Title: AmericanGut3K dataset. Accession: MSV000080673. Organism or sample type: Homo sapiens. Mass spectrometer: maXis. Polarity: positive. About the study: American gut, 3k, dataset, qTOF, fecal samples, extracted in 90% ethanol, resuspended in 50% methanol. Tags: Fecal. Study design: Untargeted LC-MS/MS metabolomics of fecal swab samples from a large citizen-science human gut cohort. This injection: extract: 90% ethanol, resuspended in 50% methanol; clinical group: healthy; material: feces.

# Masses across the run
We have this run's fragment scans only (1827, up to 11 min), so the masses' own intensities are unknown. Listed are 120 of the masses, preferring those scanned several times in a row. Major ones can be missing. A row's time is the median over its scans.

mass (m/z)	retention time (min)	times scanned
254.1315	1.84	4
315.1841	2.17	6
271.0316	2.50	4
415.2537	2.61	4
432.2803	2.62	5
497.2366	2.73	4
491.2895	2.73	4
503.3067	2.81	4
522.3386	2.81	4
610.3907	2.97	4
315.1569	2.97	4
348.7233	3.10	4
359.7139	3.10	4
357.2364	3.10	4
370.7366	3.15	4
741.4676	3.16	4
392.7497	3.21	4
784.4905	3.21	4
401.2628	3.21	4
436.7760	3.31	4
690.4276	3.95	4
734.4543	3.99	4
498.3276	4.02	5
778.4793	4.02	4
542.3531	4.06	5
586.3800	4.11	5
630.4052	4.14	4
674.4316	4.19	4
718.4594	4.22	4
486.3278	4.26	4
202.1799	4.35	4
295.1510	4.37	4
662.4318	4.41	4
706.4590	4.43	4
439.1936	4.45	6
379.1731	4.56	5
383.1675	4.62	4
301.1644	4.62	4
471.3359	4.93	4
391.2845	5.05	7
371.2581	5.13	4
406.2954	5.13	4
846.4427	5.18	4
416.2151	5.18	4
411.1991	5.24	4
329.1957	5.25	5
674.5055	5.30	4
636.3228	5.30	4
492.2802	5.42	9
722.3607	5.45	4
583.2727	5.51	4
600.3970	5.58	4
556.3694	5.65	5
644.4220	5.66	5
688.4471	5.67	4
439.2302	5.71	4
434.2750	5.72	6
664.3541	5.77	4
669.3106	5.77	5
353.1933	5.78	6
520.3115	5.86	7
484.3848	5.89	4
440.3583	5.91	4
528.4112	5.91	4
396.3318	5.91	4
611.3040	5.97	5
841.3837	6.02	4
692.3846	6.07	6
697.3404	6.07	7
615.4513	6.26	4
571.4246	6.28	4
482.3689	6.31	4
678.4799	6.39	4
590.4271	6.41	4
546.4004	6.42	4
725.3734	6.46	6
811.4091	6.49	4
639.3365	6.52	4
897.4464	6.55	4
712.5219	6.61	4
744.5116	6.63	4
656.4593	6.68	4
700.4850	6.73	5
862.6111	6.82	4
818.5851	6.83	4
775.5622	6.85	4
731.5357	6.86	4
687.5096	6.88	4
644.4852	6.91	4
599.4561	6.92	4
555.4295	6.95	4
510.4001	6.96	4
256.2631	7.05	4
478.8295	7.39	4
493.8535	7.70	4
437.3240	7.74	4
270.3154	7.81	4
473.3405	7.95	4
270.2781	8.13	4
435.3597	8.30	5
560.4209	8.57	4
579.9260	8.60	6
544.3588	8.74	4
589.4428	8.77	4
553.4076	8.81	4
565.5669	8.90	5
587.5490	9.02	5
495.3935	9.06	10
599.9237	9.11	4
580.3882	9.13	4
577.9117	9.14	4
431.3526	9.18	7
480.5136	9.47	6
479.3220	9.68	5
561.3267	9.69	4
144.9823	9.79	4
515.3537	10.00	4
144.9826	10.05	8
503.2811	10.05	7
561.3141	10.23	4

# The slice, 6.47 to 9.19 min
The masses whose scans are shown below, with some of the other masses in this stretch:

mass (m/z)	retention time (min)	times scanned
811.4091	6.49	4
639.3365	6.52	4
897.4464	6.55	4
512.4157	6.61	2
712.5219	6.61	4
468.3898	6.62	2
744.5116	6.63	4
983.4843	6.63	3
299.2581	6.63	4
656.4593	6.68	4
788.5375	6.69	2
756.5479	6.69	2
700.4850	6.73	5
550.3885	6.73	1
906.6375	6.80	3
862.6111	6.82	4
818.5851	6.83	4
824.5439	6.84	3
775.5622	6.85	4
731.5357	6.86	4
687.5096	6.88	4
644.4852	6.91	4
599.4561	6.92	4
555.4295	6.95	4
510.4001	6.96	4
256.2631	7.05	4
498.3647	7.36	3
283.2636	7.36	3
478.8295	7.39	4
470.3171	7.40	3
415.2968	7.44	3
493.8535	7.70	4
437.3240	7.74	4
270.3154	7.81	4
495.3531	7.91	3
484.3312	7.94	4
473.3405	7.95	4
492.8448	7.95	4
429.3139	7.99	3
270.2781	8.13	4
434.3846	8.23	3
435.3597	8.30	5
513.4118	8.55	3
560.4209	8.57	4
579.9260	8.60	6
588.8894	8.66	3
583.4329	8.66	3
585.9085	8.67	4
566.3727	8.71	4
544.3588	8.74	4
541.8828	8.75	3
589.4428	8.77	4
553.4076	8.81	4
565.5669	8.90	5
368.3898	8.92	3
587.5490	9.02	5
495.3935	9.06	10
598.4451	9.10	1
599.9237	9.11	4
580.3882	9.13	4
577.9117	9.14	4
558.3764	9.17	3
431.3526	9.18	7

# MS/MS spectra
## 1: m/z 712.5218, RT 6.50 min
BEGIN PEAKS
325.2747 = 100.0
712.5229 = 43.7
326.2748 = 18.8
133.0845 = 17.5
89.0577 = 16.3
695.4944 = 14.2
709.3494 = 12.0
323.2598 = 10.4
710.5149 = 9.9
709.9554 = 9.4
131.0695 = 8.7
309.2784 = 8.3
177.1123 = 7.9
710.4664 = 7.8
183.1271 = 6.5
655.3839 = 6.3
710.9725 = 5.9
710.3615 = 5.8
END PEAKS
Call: Tentative composition C36H74NO12+. A better scan would help confirm this.
Fragment ions: 131.0695 C6H11O3+ | 309.2784 C20H37O2+ | 323.2598 C23H33N+• | 325.2747 C20H37O3+ | 695.4944 C36H71O12+ (loss of NH3) | 712.5229 C36H74NO12+ (precursor)

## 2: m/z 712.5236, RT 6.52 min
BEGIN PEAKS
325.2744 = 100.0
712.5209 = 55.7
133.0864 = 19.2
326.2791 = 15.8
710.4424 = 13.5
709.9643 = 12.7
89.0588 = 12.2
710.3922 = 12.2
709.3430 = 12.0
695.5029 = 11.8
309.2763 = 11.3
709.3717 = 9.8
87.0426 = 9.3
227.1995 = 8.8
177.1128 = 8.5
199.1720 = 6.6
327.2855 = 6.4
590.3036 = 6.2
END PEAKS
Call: Tentative composition C36H74NO12+. A better scan would help confirm this.
Fragment ions: 89.0588 C4H9O2+ | 227.1995 C14H27O2+ | 309.2763 C20H37O2+ | 325.2744 C20H37O3+ | 712.5209 C36H74NO12+ (precursor)

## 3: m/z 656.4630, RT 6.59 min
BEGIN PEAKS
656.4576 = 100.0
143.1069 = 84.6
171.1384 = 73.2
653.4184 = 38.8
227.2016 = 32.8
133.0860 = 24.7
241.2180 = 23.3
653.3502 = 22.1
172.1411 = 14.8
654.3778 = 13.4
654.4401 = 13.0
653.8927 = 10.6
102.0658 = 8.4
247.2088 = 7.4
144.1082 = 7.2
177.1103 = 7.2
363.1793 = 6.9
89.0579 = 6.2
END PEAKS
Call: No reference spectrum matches. No confident formula. Low-mass fragments fit 171.1384 C10H19O2+, 143.1069 C8H15O2+.

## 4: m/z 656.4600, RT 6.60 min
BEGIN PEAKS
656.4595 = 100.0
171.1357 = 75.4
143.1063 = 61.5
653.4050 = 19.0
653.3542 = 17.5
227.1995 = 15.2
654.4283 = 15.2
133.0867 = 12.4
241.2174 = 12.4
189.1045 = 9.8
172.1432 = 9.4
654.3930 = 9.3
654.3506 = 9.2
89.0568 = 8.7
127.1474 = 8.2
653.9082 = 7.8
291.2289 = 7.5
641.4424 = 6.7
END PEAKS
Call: Ion formula C32H66NO12+; adduct and structure open. A better scan would help confirm this.

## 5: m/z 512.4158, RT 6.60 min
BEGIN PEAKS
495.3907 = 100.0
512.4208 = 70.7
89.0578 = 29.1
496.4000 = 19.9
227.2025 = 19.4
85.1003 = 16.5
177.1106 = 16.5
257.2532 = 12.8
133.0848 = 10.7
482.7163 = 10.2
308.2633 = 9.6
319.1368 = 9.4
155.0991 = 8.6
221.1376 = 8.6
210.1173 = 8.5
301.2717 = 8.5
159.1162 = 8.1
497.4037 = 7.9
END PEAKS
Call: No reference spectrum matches. No confident formula. Precursor loses NH3 to 495.3907. Low-mass fragments fit 159.1162 C12H15+, 85.1003 C6H13+.

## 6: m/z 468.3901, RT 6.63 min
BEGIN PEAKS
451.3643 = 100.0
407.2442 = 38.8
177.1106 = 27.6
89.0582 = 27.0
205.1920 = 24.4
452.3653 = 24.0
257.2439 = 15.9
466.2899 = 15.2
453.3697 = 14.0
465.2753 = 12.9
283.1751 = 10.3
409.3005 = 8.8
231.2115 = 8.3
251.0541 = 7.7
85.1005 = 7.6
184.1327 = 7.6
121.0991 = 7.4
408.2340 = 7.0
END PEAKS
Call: Tentative composition C24H54NO7+. A better scan would help confirm this.

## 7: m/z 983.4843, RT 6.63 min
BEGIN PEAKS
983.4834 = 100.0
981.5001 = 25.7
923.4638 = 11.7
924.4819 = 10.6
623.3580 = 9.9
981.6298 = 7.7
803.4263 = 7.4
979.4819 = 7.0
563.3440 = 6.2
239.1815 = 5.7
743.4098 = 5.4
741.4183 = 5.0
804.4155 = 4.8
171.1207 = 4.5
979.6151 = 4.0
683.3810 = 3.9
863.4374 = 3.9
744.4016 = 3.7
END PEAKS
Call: Tentative composition C47H76NaO20+. A better scan would help confirm this.

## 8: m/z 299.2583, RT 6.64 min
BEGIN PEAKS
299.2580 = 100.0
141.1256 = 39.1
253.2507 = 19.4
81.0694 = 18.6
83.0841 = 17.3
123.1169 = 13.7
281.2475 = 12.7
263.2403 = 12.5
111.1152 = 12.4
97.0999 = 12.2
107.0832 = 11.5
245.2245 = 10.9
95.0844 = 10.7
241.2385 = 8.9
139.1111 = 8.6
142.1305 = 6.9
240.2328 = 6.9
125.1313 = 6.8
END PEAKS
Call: Ion formula C18H35O3+; adduct and structure open. A better scan would help confirm this.

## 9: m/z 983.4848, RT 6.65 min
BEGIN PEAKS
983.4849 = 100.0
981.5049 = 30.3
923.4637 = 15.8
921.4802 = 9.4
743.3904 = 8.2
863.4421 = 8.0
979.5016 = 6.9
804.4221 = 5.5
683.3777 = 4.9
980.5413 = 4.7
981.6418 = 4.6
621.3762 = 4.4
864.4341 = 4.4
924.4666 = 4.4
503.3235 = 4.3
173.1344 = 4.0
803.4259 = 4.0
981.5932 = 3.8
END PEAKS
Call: Ion formula C47H76NaO20+; adduct and structure open. A better scan would help confirm this.
Fragment ions: 503.3235 C26H47O9+ | 621.3762 C36H54NaO7+ | 743.3904 C30H63O20+ | 804.4221 C41H65NaO14+• | 921.4802 C46H74NaO17+ (loss of CH2O3) | 983.4849 C47H76NaO20+ (precursor)

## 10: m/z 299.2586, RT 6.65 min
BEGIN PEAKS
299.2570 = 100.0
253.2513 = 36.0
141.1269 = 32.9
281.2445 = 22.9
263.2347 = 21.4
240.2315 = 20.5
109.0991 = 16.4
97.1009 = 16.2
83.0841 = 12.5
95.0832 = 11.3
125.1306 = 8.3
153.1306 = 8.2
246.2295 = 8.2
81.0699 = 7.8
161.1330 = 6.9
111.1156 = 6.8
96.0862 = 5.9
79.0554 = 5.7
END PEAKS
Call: Ion formula C18H35O3+; adduct and structure open. A better scan would help confirm this.

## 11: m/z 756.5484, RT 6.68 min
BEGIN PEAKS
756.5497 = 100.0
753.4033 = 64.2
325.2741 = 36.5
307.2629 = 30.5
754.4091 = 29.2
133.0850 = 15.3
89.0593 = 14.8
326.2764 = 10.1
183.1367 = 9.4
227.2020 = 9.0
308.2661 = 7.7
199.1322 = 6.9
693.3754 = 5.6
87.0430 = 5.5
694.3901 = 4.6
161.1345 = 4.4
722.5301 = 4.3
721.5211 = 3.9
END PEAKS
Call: C38H78NO13+; most likely C38H74O13 as [M+NH4]+. No structure assigned.

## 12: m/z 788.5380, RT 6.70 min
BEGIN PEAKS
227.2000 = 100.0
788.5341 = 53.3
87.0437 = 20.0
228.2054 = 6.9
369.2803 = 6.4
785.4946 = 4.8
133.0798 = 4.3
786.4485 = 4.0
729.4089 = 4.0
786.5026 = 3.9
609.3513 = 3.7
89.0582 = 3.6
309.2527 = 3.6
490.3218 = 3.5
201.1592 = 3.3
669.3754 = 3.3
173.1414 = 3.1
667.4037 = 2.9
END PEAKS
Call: [M+NH4]+ of C38H74O15; a weak lead is CCCCCCCCCCCC(=O)OCCOCCOCCOCCOCCOCCOCCOCCOCCOCCOCCOCCOC(C)=O or something close to it.
Fragment ions: 87.0437 C4H7O2+ | 227.2000 C14H27O2+ | 369.2803 C25H37O2+ | 788.5341 C38H78NO15+ (precursor)

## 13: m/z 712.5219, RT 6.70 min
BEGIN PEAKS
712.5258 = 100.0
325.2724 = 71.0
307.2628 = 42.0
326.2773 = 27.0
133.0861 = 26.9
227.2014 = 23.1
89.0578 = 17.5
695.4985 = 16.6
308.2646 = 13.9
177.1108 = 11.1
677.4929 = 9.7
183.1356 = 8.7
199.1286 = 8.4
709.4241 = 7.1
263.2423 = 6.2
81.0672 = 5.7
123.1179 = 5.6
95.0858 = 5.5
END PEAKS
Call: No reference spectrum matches. No confident formula. Low-mass fragments fit 95.0858 C7H11+.

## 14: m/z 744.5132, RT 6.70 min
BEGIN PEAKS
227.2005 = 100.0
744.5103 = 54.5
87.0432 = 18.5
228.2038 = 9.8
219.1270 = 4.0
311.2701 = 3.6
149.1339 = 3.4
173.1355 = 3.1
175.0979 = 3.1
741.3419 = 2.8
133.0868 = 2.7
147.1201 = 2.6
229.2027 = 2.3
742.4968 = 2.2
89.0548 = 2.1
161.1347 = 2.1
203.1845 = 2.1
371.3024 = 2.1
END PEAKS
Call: [M+NH4]+ of C36H70O14; a weak lead is CCCCCCCCCCCC(=O)OCCOCCOCCOCCOCCOCCOCCOCCOCCOCCOCCOC(C)=O or something close to it. Class: Fatty Acyls.
Fragment ions: 87.0432 C4H7O2+ | 227.2005 C14H27O2+ | 744.5103 C36H74NO14+ (precursor)

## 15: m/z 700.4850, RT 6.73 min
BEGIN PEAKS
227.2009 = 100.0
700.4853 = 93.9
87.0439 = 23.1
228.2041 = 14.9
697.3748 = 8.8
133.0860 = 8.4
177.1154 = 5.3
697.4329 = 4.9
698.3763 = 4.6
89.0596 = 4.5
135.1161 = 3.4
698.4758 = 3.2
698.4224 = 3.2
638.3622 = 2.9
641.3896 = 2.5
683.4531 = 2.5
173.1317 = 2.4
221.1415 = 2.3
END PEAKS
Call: Likely CCCCCCCCCCCC(=O)OCCOCCOCCOCCOCCOCCOCCOCCOCCOCCOC(C)=O or a close isomer (C34H66O13, [M+NH4]+).
Fragment ions: 87.0439 C4H7O2+ | 89.0596 C4H9O2+ | 227.2009 C14H27O2+ | 700.4853 C34H70NO13+ (precursor)

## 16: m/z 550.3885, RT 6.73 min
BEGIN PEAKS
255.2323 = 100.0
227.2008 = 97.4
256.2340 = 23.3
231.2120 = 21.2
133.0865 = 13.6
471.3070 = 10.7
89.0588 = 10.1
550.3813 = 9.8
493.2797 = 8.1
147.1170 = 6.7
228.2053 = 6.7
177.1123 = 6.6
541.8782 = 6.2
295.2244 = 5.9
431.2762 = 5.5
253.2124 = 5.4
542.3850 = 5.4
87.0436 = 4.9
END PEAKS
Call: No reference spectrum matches. No confident formula. Low-mass fragments fit 147.1170 C11H15+, 89.0588 C4H9O2+.

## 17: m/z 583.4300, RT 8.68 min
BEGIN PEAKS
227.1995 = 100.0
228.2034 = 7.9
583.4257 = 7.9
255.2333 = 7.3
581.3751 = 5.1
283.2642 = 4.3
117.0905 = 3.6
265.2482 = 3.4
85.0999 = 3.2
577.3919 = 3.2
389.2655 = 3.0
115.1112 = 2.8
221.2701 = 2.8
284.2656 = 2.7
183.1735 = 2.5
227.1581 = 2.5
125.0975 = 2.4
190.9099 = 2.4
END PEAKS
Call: Likely 2-[2-[2-(2-dodecoxyethoxy)ethoxy]ethoxy]ethyl dodecanoate, CCCCCCCCCCCCOCCOCCOCCOCCOC(=O)CCCCCCCCCCC or a close isomer (C32H64O6, [M+K]+).
Fragment ions: 227.1995 C14H27O2+ | 283.2642 C18H35O2+ | 583.4257 C32H64KO6+ (precursor)

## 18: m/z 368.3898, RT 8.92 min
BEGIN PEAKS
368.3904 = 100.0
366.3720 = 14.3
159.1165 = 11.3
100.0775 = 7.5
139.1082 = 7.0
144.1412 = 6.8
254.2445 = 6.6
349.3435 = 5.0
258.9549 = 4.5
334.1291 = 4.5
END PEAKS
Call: Tentative composition C24H50NO+.

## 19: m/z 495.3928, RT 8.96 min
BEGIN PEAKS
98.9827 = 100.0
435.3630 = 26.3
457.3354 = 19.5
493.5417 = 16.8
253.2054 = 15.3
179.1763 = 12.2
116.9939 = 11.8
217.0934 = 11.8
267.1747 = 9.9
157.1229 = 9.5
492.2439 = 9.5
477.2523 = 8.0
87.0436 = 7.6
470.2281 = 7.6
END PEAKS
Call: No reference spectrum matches. No confident formula. Low-mass fragments fit 157.1229 C9H17O2+, 87.0436 C4H7O2+.

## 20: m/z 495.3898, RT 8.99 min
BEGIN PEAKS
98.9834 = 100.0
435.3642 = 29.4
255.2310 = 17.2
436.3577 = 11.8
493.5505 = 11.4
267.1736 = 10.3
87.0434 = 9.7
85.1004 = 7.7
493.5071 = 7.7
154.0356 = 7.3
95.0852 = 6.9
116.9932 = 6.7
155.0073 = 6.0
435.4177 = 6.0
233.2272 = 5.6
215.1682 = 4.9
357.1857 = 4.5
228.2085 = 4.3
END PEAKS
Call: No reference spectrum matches. No confident formula. Low-mass fragments fit 95.0852 C7H11+, 87.0434 C4H7O2+, 85.1004 C6H13+.

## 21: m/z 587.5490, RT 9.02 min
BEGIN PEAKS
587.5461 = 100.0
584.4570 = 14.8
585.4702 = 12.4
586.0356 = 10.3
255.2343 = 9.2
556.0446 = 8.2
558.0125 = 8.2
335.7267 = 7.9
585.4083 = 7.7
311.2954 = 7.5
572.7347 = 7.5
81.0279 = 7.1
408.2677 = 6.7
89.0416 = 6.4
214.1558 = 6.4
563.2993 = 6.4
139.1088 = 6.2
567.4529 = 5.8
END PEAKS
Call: Tentative composition C36H72N2NaO2+. This ion alone may not settle the call.

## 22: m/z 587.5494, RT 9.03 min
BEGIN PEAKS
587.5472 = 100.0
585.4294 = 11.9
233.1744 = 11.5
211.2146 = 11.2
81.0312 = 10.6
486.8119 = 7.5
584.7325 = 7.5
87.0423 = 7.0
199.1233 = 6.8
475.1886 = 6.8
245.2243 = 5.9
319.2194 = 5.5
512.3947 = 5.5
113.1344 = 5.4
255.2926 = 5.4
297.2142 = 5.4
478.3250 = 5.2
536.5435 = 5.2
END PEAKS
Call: Tentative composition C36H72N2NaO2+. This ion alone may not settle the call.

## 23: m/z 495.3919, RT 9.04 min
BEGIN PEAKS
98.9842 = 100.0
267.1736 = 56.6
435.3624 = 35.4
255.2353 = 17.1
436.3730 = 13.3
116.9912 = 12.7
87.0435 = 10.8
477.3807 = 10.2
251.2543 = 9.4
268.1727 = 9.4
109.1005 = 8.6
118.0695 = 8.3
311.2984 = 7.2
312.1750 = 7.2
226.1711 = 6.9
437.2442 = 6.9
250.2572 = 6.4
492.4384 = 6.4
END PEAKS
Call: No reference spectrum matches. No confident formula. Precursor loses H2O to 477.3807. Low-mass fragments fit 109.1005 C8H13+, 87.0435 C4H7O2+.

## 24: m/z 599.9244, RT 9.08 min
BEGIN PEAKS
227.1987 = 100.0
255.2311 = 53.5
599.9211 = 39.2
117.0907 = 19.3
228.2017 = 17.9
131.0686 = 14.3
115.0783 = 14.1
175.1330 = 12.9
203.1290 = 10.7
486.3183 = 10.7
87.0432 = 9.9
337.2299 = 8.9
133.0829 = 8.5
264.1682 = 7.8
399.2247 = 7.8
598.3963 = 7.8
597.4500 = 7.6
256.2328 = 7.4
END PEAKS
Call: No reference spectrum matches. No confident formula. Low-mass fragments fit 87.0432 C4H7O2+.

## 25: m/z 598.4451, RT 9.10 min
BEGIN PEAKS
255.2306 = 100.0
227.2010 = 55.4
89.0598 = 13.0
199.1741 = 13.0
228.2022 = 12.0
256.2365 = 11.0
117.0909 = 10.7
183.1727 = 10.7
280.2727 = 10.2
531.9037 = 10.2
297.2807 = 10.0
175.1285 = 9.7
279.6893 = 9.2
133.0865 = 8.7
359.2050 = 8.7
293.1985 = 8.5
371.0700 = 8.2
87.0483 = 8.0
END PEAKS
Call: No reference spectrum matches. No confident formula. Low-mass fragments fit 89.0598 C4H9O2+.

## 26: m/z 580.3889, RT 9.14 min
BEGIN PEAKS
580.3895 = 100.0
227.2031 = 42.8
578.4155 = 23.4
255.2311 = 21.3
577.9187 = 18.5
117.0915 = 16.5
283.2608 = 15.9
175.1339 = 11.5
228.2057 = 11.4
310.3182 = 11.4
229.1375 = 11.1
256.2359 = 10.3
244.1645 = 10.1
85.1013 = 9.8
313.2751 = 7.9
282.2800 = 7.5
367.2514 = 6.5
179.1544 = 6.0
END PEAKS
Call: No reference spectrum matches. No confident formula. Low-mass fragments fit 117.0915 C6H13O2+, 85.1013 C6H13+.

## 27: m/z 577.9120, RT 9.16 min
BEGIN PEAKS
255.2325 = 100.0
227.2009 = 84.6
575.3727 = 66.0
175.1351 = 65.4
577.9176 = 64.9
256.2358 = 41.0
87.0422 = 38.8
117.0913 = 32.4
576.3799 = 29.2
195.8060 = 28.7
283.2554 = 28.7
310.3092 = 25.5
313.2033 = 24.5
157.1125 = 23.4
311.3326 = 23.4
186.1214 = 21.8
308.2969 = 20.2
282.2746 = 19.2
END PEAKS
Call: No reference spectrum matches. No confident formula. Low-mass fragments fit 117.0913 C6H13O2+.

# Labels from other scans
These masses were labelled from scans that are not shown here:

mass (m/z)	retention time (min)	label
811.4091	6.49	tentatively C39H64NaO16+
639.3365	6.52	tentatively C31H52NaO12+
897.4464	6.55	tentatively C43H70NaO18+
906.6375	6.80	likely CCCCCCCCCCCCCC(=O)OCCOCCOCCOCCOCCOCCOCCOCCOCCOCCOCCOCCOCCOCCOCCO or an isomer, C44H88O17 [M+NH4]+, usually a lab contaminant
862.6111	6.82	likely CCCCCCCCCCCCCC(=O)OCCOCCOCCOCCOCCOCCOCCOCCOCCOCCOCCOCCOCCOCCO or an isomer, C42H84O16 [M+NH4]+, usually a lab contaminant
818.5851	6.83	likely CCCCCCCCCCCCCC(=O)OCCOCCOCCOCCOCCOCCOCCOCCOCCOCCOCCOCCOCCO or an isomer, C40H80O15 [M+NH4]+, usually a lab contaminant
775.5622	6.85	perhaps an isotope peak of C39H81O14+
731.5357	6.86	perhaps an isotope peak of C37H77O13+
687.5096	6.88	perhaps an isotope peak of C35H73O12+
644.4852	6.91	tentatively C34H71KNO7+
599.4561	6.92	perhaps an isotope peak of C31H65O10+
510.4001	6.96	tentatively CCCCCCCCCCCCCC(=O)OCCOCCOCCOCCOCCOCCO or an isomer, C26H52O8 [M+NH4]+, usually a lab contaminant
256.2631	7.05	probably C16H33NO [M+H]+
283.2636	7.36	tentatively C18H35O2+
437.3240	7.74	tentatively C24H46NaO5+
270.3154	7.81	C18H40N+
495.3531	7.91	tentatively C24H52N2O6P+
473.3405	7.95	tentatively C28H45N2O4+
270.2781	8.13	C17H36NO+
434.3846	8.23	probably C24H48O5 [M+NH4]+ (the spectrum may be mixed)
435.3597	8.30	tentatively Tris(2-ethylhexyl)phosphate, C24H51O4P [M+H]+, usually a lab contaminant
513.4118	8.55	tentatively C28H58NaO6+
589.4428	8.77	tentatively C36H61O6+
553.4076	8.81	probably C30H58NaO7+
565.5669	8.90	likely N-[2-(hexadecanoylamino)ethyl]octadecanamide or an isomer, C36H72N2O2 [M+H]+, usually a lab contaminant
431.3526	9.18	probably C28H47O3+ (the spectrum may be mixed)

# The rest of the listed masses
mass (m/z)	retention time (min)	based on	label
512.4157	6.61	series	probably an ethoxylated polymer, in a series with steps of C2H4O
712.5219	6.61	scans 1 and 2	tentatively C36H74NO12+
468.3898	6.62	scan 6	tentatively C24H54NO7+, in a PEG-type series, so probably a contaminant
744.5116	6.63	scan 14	tentatively CCCCCCCCCCCC(=O)OCCOCCOCCOCCOCCOCCOCCOCCOCCOCCOCCOC(C)=O or an isomer, C36H70O14 [M+NH4]+, usually a lab contaminant
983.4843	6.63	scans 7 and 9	tentatively C47H76NaO20+
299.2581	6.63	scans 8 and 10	probably C18H35O3+
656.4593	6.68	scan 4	probably C32H66NO12+
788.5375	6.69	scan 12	tentatively CCCCCCCCCCCC(=O)OCCOCCOCCOCCOCCOCCOCCOCCOCCOCCOCCOCCOC(C)=O or an isomer, C38H74O15 [M+NH4]+, usually a lab contaminant
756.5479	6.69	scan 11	probably C38H74O13 [M+NH4]+
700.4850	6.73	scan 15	likely CCCCCCCCCCCC(=O)OCCOCCOCCOCCOCCOCCOCCOCCOCCOCCOC(C)=O or an isomer, C34H66O13 [M+NH4]+, usually a lab contaminant
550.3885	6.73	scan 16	unknown
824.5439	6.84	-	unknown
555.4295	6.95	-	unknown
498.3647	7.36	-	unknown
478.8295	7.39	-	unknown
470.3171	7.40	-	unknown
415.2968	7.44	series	probably an ethoxylated polymer, in a series with steps of C2H4O
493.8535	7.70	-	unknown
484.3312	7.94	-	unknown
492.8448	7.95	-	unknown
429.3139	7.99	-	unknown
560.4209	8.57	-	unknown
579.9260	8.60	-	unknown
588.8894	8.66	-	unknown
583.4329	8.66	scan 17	likely 2-[2-[2-(2-dodecoxyethoxy)ethoxy]ethoxy]ethyl dodecanoate or an isomer, C32H64O6 [M+K]+, usually a lab contaminant
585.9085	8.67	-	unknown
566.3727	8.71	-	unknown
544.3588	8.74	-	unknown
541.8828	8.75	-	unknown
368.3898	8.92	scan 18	tentatively C24H50NO+
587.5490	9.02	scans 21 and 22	tentatively C36H72N2NaO2+
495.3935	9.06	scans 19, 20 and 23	unknown
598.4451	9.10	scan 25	unknown
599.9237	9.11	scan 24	unknown
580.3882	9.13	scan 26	unknown
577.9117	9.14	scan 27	unknown
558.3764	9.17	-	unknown